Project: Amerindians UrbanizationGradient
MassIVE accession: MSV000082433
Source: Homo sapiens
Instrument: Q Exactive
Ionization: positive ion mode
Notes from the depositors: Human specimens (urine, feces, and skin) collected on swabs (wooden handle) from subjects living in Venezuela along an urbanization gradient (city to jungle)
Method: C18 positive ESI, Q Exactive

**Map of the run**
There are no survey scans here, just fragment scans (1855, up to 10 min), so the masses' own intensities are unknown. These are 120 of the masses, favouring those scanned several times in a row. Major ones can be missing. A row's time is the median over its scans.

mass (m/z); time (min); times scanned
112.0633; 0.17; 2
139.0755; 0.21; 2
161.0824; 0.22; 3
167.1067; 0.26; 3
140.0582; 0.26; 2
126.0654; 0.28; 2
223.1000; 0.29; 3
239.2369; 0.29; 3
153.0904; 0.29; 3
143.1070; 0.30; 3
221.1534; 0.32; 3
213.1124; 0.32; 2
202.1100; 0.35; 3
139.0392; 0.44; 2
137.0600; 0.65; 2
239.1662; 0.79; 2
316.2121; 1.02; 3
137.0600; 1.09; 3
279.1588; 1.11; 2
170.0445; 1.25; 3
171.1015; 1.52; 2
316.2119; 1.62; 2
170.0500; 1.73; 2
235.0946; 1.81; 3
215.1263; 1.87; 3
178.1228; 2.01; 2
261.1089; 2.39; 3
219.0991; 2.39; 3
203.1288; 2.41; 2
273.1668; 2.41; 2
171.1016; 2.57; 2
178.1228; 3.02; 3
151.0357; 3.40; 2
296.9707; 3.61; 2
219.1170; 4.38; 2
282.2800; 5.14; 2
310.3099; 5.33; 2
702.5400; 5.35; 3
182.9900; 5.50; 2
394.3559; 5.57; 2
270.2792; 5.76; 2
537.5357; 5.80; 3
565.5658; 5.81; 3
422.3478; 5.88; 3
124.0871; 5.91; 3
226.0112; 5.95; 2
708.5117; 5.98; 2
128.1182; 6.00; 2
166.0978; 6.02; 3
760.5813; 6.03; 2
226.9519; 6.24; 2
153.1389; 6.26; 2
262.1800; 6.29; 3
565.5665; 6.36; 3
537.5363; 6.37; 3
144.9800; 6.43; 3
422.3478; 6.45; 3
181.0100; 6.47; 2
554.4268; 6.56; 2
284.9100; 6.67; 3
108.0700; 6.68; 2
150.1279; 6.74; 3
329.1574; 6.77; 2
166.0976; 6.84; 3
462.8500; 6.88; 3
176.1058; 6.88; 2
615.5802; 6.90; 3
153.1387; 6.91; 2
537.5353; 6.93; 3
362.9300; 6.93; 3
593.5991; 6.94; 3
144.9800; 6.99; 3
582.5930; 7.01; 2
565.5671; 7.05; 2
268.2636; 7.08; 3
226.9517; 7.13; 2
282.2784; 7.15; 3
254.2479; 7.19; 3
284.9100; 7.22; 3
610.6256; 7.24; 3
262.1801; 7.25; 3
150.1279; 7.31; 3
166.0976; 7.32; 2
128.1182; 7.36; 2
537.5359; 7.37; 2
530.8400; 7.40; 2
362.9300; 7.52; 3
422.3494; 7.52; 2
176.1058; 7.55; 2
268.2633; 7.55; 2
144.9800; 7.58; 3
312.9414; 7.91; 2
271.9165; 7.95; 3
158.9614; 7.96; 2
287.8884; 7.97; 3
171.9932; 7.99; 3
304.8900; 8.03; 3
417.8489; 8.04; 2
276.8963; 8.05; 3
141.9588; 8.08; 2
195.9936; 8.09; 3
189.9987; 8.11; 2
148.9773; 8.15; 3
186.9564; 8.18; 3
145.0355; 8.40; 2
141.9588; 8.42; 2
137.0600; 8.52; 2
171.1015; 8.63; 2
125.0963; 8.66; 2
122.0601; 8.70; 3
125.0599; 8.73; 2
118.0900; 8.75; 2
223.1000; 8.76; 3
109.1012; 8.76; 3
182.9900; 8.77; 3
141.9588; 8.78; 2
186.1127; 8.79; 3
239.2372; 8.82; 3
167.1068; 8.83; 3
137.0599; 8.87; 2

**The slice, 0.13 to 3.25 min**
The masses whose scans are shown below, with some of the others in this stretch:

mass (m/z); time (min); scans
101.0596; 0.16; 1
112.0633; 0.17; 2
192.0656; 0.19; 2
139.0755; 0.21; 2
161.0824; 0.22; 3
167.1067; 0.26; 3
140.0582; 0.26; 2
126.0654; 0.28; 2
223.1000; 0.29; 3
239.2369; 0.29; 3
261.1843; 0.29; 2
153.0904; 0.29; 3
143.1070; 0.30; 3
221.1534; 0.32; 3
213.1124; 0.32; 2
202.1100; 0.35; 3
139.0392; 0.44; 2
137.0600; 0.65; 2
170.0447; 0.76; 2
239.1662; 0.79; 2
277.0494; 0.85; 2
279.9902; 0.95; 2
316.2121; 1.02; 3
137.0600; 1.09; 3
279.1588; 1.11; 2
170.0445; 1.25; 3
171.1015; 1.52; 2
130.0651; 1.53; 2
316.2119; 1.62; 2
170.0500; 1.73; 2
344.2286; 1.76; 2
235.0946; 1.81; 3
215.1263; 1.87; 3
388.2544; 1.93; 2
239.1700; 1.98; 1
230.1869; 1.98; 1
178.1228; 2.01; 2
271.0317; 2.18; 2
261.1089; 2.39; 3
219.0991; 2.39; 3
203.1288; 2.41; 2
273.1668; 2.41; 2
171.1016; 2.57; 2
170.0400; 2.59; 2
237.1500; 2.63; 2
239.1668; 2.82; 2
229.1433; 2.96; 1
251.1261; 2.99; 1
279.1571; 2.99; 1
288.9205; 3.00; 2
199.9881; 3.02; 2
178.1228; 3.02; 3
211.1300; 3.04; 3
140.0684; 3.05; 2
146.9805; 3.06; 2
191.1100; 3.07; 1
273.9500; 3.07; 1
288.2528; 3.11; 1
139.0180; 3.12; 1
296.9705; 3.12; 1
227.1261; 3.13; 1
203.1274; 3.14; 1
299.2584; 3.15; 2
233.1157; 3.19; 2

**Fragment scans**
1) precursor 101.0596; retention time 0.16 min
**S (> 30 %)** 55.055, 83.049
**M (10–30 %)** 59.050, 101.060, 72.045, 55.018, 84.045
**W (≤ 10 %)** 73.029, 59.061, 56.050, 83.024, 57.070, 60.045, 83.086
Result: Ion C5H9O2+, likely [M+H]+ of C5H8O2; structure open. (p = 0.90).
Annotated peaks: 101.060 = C5H9O2+ (precursor); 83.049 = C5H7O+ (loss of H2O); 73.029 = C3H5O2+ (loss of C2H4); 59.050 = C3H7O+ (loss of C2H2O); 57.070 = C4H9+ (loss of CO2); 55.055 = C4H7+ (loss of CH2O2); 55.018 = C3H3O+ (loss of C2H6O)
Structure candidates for C5H8O2 [M+H]+, most likely first: 13% 5-valerolactone, O=C1CCCCO1; 6% 2(3H)-Furanone, dihydro-3-methyl-, (R)-, CC1CCOC1=O; 4% Gamma-Valerolactone, CC1CCC(=O)O1; 77% other

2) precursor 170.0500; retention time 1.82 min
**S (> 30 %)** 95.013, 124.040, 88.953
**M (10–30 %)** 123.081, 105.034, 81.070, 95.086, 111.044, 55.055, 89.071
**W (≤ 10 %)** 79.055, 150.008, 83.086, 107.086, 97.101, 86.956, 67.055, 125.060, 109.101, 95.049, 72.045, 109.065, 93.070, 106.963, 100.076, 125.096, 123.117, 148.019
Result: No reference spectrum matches. No confident formula. Fragments with one fitting formula: 123.081 C8H11O+, 109.065 C7H9O+, 107.086 C8H11+, 95.086 C7H11+, 95.049 C6H7O+, 93.070 C7H9+, 81.070 C6H9+, 79.055 C6H7+, 67.055 C5H7+, 55.055 C4H7+.

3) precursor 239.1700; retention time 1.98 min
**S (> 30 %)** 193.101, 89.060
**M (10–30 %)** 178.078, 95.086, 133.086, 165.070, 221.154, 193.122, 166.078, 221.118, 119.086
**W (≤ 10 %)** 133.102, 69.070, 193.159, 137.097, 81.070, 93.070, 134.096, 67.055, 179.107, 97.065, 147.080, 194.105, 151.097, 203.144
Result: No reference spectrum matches. No confident formula.

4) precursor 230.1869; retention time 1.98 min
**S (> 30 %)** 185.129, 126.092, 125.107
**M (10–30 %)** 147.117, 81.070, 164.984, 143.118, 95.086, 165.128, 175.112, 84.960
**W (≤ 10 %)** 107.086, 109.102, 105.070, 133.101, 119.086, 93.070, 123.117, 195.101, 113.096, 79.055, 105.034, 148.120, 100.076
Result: Ion formula probably C11H24N3O2+. The call may need more than this one scan. (p = 0.83).
Annotated peaks: 185.129 = C9H17N2O2+ (loss of C2H7N); 143.118 = C7H15N2O+ (loss of C4H9NO); 133.101 = C10H13+; 126.092 = C7H12NO+; 125.107 = C7H13N2+; 123.117 = C9H15+; 119.086 = C9H11+; 113.096 = C7H13O+; 109.102 = C8H13+; 107.086 = C8H11+; 105.070 = C8H9+; 105.034 = C7H5O+; 100.076 = C5H10NO+; 95.086 = C7H11+; 93.070 = C7H9+; 81.070 = C6H9+; 79.055 = C6H7+

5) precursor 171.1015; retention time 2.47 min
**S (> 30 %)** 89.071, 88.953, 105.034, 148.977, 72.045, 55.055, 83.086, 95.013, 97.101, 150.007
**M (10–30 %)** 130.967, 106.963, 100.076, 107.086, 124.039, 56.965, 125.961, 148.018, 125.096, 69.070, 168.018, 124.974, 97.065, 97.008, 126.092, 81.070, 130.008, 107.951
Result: The ion is C9H15O3+. This scan alone may not settle the call. Much of the strong signal is not assigned to this ion.

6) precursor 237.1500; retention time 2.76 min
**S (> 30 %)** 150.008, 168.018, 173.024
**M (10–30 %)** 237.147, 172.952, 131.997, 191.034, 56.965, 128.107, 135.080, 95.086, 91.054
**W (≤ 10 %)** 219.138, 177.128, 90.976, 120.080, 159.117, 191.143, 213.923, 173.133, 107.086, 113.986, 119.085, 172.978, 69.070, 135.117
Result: Ion formula probably C14H21O3+. This scan alone may not settle the call. Much of the strong signal is not assigned to this ion.

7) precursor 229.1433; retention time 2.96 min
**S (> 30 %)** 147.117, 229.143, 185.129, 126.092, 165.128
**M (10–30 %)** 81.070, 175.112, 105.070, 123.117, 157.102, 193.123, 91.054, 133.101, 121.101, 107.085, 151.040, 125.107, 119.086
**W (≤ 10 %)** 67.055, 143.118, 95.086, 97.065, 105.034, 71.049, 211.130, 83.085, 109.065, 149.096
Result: A weak lead: FA 12:2;O2, C12H20O4, [M+H]+. (p = 0.53).
Annotated peaks: 229.143 = C12H21O4+ (precursor); 193.123 = C12H17O2+ (loss of 2 H2O); 175.112 = C12H15O+ (loss of 3 H2O); 165.128 = C11H17O+ (loss of CH2O2 + H2O); 157.102 = C12H13+; 149.096 = C10H13O+; 147.117 = C11H15+; 133.101 = C10H13+; 123.117 = C9H15+; 121.101 = C9H13+; 119.086 = C9H11+; 109.065 = C7H9O+; 107.085 = C8H11+; 105.070 = C8H9+; 105.034 = C7H5O+; 97.065 = C6H9O+; 95.086 = C7H11+; 91.054 = C7H7+; 83.085 = C6H11+; 81.070 = C6H9+; 71.049 = C4H7O+; 67.055 = C5H7+

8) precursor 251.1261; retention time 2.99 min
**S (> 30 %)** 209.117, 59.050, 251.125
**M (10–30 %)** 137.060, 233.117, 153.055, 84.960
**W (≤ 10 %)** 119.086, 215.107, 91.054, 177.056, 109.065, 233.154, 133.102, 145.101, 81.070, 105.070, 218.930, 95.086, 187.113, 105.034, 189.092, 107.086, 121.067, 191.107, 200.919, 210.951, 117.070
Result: Ion formula probably C12H20NaO4+. This ion alone may not settle the call. (p = 0.69).
Annotated peaks: 251.125 = C12H20NaO4+ (precursor); 209.117 = C12H17O3+; 191.107 = C12H15O2+; 153.055 = C8H9O3+; 145.101 = C11H13+; 137.060 = C8H9O2+; 133.102 = C10H13+; 119.086 = C9H11+; 117.070 = C9H9+; 109.065 = C7H9O+; 107.086 = C8H11+; 105.070 = C8H9+; 105.034 = C7H5O+; 95.086 = C7H11+; 91.054 = C7H7+; 81.070 = C6H9+; 59.050 = C3H7O+

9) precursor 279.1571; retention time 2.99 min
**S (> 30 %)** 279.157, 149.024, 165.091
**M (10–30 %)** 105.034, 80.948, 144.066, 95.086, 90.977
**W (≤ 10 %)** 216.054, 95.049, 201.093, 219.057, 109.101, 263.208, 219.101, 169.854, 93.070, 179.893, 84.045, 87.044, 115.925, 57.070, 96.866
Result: Ion formula probably C14H24NaO4+. This ion alone may not settle the call.

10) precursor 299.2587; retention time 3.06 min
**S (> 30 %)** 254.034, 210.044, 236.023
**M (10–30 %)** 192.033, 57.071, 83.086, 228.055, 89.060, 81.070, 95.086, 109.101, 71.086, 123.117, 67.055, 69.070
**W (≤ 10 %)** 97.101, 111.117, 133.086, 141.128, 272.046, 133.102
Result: Ion C18H35O3+, likely [M+H]+ of C18H34O3; structure open. Much of the strong signal is not assigned to this ion.

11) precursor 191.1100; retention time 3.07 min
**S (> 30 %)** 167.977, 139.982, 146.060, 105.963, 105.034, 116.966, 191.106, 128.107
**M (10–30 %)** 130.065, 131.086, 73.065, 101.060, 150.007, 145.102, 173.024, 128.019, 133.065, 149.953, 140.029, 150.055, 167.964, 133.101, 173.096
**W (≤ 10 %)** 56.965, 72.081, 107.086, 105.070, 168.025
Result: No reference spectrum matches. No confident formula. Fragments with one fitting formula: 128.107 C7H14NO+, 101.060 C5H9O2+, 73.065 C4H9O+.

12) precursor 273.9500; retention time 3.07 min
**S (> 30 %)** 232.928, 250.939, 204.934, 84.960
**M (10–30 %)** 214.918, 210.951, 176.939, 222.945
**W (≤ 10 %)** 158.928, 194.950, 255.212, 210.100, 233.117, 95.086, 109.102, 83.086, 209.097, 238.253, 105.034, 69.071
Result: Reads as inorganic or metal-containing ion. (p = 0.80)

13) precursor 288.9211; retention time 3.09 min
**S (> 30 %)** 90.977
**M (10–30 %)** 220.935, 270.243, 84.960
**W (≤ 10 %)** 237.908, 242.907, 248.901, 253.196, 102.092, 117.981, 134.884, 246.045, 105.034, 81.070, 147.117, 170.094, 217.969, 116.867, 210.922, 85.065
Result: Reads as inorganic or metal-containing ion. (p = 0.65)

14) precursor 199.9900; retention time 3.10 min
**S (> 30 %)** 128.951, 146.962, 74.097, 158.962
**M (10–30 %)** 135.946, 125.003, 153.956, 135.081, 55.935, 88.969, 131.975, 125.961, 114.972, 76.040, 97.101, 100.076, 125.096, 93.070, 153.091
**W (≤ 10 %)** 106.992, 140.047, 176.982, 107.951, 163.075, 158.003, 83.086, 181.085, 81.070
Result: Reads as inorganic or metal-containing ion. (p = 0.80)

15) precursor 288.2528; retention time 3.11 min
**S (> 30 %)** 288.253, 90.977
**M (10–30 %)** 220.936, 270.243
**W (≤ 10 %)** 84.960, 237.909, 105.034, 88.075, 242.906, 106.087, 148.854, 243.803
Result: Ion formula probably C16H34NO3+. This scan alone may not settle the call.

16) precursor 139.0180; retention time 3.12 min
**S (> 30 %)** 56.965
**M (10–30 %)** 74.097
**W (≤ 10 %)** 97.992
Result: Reads as inorganic or metal-containing ion. (p = 0.80)

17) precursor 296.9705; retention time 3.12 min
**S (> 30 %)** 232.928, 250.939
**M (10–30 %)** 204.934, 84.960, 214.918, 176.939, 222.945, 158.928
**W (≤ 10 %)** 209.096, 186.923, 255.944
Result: Reads as inorganic or metal-containing ion. (p = 0.80)

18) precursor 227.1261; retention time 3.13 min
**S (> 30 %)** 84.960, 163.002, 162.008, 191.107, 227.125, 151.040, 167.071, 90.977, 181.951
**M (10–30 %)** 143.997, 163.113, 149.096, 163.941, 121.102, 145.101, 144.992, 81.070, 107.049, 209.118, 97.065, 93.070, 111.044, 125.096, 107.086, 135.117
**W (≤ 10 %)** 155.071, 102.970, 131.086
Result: Ion formula probably C10H20NaO4+. The call may need more than this one scan. Much of the strong signal is not assigned to this ion.

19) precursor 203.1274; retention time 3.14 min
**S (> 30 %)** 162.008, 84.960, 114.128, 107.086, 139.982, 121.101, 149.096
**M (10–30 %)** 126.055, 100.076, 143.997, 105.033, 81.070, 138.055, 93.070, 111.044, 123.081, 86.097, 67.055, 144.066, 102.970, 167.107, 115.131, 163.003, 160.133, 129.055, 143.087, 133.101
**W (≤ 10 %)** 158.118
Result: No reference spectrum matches. No confident formula. Losses from the precursor: 2 H2O to 167.107, 3 H2O to 149.096. Fragments with one fitting formula: 158.118 C8H16NO2+, 144.066 C6H10NO3+, 129.055 C6H9O3+, 86.097 C5H12N+, 81.070 C6H9+, 67.055 C5H7+.

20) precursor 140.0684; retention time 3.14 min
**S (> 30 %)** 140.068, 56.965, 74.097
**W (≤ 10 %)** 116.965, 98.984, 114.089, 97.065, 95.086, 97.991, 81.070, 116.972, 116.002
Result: Ion formula probably C5H11NNaO2+. The call may need more than this one scan. Much of the strong signal is not assigned to this ion.

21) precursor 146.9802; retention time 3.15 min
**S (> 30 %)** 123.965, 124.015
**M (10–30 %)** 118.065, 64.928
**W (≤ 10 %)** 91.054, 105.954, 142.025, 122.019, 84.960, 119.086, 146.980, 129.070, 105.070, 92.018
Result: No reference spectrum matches. No confident formula.

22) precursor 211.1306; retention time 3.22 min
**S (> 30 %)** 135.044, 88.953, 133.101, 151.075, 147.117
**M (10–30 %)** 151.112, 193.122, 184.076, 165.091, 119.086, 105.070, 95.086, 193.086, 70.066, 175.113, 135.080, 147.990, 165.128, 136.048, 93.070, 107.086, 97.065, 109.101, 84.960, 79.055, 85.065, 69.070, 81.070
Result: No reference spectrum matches. No confident formula. Fragments with one fitting formula: 85.065 C5H9O+, 69.070 C5H9+.

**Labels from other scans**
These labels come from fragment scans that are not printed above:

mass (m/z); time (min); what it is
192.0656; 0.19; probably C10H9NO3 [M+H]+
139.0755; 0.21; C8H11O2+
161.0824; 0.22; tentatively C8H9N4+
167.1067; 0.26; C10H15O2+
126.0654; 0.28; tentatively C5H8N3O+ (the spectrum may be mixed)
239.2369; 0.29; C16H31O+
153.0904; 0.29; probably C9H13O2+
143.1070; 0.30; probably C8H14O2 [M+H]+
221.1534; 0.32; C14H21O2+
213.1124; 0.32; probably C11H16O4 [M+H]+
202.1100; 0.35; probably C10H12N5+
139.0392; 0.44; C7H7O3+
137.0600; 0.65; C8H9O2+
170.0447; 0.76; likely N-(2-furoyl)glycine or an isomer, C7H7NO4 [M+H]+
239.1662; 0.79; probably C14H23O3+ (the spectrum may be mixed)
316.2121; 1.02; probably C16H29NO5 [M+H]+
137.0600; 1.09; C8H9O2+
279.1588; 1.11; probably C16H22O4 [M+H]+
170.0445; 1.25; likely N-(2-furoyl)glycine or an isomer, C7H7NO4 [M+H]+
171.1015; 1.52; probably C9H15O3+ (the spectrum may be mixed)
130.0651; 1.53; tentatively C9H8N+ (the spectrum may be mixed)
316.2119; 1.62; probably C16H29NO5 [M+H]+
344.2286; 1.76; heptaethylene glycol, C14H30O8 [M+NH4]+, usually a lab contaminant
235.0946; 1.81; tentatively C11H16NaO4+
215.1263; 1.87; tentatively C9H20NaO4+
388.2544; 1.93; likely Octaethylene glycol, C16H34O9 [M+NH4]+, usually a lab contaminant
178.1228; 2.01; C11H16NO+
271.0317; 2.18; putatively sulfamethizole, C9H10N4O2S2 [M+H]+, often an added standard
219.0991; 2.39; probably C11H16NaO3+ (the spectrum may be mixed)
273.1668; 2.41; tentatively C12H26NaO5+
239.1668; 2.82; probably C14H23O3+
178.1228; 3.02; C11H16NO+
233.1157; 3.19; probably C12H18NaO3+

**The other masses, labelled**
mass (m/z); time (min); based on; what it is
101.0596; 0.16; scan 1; probably C5H8O2 [M+H]+
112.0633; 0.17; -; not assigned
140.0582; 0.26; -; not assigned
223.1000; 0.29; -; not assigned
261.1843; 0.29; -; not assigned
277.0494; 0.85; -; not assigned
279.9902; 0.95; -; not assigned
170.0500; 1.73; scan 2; not assigned
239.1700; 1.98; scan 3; not assigned
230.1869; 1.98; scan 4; tentatively C11H24N3O2+
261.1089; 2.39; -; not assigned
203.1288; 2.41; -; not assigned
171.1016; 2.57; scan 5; probably C9H15O3+ (the spectrum may be mixed)
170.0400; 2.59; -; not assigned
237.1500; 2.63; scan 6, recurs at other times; tentatively C14H21O3+ (the spectrum may be mixed) (perhaps background, or a peak's tail)
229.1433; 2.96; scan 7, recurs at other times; tentatively FA 12:2;O2, C12H20O4 [M+H]+ (perhaps background, or a peak's tail)
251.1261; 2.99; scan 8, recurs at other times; tentatively C12H20NaO4+ (perhaps background, or a peak's tail)
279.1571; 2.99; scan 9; tentatively C14H24NaO4+
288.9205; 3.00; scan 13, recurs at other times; probably an inorganic or metal-containing ion (perhaps background, or a peak's tail)
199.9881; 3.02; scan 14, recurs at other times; probably an inorganic or metal-containing ion (perhaps background, or a peak's tail)
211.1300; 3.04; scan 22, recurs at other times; not assigned (perhaps background, or a peak's tail)
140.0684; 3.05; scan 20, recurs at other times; tentatively C5H11NNaO2+ (the spectrum may be mixed) (perhaps background, or a peak's tail)
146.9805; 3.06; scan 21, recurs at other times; not assigned (perhaps background, or a peak's tail)
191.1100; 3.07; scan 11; not assigned
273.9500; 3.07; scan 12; probably an inorganic or metal-containing ion
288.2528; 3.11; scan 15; tentatively C16H34NO3+
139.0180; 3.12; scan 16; probably an inorganic or metal-containing ion
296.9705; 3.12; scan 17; probably an inorganic or metal-containing ion
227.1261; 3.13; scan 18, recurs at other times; tentatively C10H20NaO4+ (the spectrum may be mixed) (perhaps background, or a peak's tail)
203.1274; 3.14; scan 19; not assigned
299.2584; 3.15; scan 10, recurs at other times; probably C18H34O3 [M+H]+ (the spectrum may be mixed) (perhaps background, or a peak's tail)